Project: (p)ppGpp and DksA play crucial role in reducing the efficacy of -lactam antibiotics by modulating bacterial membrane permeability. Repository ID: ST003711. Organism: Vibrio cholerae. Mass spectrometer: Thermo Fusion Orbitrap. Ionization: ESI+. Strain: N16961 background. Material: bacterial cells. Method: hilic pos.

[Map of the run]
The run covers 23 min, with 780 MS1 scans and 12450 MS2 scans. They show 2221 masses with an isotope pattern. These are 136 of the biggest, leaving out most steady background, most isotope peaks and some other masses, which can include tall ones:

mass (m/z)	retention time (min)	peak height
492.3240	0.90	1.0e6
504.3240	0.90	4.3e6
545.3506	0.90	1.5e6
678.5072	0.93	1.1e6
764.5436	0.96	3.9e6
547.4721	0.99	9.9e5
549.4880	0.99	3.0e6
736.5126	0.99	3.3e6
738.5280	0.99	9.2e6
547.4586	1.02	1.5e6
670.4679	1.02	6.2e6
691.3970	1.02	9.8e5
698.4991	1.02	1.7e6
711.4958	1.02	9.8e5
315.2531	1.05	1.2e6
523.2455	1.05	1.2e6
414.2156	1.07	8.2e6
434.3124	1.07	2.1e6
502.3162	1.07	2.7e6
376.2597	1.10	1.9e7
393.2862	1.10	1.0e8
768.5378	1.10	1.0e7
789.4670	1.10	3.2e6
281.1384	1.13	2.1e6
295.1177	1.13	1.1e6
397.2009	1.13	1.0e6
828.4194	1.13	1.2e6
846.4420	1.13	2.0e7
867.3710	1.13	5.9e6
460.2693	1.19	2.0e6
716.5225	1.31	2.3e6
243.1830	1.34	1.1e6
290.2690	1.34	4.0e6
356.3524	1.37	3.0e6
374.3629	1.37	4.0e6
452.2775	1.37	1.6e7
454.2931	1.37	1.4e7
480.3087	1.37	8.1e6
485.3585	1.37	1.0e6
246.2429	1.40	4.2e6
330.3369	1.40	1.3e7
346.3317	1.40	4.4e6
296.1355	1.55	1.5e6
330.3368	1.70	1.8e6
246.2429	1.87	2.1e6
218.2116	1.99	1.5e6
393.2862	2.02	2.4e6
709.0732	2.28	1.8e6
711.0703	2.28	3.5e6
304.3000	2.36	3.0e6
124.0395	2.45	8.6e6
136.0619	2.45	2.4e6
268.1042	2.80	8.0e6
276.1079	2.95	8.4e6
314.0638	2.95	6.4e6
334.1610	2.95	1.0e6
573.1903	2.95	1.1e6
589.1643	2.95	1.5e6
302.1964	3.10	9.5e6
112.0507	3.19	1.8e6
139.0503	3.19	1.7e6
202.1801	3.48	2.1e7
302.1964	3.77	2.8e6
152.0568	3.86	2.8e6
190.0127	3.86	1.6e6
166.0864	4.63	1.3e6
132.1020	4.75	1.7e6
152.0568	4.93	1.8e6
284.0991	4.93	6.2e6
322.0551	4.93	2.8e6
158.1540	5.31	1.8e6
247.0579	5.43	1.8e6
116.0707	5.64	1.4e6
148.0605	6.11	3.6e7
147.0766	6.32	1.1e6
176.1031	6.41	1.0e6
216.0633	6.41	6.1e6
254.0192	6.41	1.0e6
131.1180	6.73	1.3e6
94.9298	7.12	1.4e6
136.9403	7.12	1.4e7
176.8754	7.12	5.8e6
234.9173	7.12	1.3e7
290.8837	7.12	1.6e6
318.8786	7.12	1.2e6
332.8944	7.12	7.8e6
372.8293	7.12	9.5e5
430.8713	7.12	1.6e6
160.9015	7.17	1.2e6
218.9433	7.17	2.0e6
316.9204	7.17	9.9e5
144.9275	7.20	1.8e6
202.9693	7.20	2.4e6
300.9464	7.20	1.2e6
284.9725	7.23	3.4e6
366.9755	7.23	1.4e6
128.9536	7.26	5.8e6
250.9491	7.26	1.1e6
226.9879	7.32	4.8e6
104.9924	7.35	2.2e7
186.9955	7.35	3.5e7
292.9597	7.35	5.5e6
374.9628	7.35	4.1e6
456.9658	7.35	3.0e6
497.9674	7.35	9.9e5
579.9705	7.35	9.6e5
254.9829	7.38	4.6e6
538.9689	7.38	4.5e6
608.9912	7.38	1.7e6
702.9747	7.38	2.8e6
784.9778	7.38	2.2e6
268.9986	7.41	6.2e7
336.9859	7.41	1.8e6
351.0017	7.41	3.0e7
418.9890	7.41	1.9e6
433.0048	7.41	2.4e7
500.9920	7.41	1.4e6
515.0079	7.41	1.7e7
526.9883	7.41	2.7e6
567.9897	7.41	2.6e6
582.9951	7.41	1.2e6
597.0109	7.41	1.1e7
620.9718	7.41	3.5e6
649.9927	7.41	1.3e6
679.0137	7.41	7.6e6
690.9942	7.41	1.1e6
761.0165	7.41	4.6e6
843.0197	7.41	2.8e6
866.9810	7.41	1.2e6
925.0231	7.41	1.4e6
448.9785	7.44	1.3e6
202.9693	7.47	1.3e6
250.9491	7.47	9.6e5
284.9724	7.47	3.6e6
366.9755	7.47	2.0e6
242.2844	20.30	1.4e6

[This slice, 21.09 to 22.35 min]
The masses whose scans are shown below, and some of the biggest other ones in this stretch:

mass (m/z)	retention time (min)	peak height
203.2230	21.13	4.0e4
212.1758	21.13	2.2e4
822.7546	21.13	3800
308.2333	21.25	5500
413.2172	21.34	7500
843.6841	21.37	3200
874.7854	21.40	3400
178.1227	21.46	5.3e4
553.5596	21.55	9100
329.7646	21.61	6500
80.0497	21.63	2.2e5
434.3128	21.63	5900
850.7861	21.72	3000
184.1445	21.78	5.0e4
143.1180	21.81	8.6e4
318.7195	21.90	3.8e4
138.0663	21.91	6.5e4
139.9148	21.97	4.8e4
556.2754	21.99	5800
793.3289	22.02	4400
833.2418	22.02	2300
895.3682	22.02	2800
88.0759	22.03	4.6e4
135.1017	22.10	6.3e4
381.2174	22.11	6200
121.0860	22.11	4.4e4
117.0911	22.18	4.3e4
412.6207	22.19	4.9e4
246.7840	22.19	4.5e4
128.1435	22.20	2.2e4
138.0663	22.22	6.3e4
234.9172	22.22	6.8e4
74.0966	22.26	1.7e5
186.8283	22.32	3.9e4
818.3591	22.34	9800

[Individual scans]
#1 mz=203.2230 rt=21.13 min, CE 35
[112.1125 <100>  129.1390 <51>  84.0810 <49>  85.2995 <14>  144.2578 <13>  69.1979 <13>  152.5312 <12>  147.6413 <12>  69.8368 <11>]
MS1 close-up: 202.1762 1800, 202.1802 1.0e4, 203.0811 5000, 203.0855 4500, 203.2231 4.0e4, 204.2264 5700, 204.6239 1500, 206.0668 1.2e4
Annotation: C10H26N4, seen as [M+H]+; assigned to Spermine, NCCCNCCCCNCCCN. Much of the strong signal is not assigned to this ion.

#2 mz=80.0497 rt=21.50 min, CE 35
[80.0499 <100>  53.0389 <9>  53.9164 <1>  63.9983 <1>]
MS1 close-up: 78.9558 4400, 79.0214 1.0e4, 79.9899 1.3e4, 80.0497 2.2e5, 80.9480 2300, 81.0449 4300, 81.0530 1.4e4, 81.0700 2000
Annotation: Ion formula C5H6N+; adduct and structure open.
Peaks: 80.0499 C5H6N+ precursor; 53.0389 C4H5+

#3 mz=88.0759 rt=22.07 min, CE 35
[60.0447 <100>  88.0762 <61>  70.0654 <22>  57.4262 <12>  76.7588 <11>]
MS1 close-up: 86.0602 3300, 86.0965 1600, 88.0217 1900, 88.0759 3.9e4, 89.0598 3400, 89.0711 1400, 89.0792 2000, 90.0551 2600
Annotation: C4H10NO+; most likely C4H9NO as [M+H]+. No structure assigned.
Peaks: 88.0762 C4H10NO+ precursor; 70.0654 C4H8N+; 60.0447 C2H6NO+
Candidates for C4H9NO [M+H]+, with the chance of each: N-ethylacetamide, CCNC(C)=O 41%; none of these 59%

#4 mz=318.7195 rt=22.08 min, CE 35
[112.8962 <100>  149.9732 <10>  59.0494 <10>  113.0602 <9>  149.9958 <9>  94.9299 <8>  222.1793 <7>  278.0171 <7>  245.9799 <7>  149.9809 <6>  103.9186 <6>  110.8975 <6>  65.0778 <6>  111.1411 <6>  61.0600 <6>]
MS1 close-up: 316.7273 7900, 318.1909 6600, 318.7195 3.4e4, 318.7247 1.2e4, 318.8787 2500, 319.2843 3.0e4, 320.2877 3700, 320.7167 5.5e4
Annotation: Reads as inorganic or metal-containing ion. The spectrum may be mixed.

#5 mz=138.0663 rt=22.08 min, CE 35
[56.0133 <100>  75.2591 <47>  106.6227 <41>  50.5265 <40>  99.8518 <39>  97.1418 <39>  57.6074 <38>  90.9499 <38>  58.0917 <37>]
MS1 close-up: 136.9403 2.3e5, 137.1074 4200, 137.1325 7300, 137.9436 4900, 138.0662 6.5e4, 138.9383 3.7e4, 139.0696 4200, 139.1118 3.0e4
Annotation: Ion formula C6H8N3O+; adduct and structure open. Much of the strong signal is not assigned to this ion.

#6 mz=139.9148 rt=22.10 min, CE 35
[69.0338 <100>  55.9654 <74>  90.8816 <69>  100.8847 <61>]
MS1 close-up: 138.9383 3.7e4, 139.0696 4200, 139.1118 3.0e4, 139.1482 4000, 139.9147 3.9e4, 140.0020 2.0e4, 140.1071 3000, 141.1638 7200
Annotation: Reads as inorganic or metal-containing ion.

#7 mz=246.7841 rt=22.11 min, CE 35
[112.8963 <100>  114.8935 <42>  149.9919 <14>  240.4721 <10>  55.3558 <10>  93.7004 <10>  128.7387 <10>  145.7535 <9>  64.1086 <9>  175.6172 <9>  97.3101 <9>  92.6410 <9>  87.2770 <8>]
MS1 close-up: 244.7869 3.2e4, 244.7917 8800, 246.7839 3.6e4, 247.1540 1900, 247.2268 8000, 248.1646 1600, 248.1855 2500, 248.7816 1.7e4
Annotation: Reads as inorganic or metal-containing ion.

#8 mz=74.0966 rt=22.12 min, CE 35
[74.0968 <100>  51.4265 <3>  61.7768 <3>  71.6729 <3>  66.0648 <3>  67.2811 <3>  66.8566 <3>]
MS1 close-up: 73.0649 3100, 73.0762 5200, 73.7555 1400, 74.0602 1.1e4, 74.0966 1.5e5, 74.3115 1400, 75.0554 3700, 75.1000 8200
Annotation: Ion formula C4H12N+; adduct and structure open. This scan alone may not settle the call.

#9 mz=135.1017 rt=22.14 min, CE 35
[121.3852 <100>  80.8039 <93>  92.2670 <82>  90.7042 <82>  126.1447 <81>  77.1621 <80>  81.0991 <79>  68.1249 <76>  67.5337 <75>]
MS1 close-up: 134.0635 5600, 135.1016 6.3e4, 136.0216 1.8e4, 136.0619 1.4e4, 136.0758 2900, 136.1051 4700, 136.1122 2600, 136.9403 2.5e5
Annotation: Ion formula C6H15O3+; adduct and structure open. This scan alone may not settle the call. Much of the strong signal is not assigned to this ion.

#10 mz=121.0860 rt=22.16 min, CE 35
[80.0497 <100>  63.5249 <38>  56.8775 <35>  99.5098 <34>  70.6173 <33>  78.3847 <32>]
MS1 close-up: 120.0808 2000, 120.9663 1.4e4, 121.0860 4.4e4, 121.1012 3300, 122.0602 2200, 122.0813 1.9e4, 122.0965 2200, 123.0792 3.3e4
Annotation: Best ion formula, uncertain: C5H13O3+. This scan alone may not settle the call. Much of the strong signal is not assigned to this ion.

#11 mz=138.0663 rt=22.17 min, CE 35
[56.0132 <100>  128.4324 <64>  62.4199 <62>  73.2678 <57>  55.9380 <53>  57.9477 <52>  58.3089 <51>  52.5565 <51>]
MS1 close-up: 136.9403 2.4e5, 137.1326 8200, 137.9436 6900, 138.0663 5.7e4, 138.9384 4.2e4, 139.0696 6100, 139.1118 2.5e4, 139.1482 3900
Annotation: Ion formula C6H8N3O+; adduct and structure open. Much of the strong signal is not assigned to this ion.

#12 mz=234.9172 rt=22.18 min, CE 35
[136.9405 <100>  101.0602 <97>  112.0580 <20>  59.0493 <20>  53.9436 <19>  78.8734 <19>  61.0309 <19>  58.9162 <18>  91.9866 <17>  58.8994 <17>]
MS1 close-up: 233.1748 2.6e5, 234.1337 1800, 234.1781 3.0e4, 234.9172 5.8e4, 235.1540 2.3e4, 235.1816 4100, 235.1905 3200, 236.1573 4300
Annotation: Losses from the precursor: H3PO4 to 136.9405. The spectrum may be mixed.

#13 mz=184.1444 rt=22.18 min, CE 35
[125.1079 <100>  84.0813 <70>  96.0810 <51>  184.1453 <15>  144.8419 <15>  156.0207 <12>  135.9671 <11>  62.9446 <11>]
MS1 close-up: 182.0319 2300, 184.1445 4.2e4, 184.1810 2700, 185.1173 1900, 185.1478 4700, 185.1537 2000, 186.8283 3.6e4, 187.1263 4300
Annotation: Best ion formula, uncertain: C9H18N3O+.
Peaks: 184.1453 C9H18N3O+ precursor; 125.1079 C7H13N2+; 96.0810 C6H10N+; 84.0813 C5H10N+

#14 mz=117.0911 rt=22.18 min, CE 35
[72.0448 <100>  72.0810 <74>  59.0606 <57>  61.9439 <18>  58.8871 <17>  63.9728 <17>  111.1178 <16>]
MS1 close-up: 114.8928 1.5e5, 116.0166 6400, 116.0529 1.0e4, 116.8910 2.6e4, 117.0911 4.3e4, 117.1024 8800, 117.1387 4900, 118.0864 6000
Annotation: Best ion formula, uncertain: C6H13O2+. Possibly formed in the source. Much of the strong signal is not assigned to this ion. The spectrum may be mixed.

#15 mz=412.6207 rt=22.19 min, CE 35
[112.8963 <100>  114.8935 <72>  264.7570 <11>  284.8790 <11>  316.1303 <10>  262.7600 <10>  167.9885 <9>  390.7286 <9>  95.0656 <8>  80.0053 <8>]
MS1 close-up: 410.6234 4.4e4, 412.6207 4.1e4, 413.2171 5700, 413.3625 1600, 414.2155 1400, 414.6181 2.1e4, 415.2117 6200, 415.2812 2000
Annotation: Reads as inorganic or metal-containing ion. This scan alone may not settle the call.

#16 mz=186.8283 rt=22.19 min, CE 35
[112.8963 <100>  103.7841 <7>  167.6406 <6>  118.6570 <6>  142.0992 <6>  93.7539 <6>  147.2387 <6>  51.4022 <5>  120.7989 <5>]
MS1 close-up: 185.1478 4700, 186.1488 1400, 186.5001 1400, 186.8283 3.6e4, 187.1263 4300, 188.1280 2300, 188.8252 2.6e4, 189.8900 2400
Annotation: Reads as inorganic or metal-containing ion. This scan alone may not settle the call.

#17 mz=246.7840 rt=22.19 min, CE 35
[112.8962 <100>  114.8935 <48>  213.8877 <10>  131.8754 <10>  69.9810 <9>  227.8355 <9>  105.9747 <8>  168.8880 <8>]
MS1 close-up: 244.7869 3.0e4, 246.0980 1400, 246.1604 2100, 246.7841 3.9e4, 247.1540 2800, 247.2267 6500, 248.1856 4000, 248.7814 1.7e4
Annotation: Reads as inorganic or metal-containing ion.

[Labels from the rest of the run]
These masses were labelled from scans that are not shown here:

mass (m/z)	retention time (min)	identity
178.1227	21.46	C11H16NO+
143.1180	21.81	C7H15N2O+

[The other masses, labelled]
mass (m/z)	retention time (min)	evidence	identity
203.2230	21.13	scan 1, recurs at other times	likely Spermine, C10H26N4 [M+H]+ (the spectrum may be mixed) (perhaps background, or a peak's tail)
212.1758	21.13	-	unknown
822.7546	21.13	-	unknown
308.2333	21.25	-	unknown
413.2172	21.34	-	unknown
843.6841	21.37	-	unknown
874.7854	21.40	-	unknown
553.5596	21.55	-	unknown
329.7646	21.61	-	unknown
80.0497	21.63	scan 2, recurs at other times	C5H6N+ (perhaps background, or a peak's tail)
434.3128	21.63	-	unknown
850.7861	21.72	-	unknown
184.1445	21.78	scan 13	tentatively C9H18N3O+
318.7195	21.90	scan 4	probably an inorganic or metal-containing ion
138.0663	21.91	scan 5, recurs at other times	probably C6H8N3O+ (the spectrum may be mixed) (perhaps background, or a peak's tail)
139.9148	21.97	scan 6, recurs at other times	probably an inorganic or metal-containing ion (perhaps background, or a peak's tail)
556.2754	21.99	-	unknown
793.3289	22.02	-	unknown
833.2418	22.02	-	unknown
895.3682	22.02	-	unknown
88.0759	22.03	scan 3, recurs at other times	probably C4H9NO [M+H]+ (perhaps background, or a peak's tail)
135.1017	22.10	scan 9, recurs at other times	probably C6H15O3+ (the spectrum may be mixed) (perhaps background, or a peak's tail)
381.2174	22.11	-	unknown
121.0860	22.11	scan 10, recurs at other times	tentatively C5H13O3+ (the spectrum may be mixed) (perhaps background, or a peak's tail)
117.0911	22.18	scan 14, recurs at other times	tentatively C6H13O2+ (the spectrum may be mixed) (perhaps background, or a peak's tail)
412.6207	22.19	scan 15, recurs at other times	probably an inorganic or metal-containing ion (perhaps background, or a peak's tail)
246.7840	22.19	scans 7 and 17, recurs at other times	probably an inorganic or metal-containing ion (perhaps background, or a peak's tail)
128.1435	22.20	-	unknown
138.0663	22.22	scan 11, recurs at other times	probably C6H8N3O+ (the spectrum may be mixed) (perhaps background, or a peak's tail)
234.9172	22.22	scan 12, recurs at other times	unknown (perhaps background, or a peak's tail)
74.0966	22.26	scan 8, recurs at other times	probably C4H12N+ (perhaps background, or a peak's tail)
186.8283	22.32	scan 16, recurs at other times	probably an inorganic or metal-containing ion (perhaps background, or a peak's tail)
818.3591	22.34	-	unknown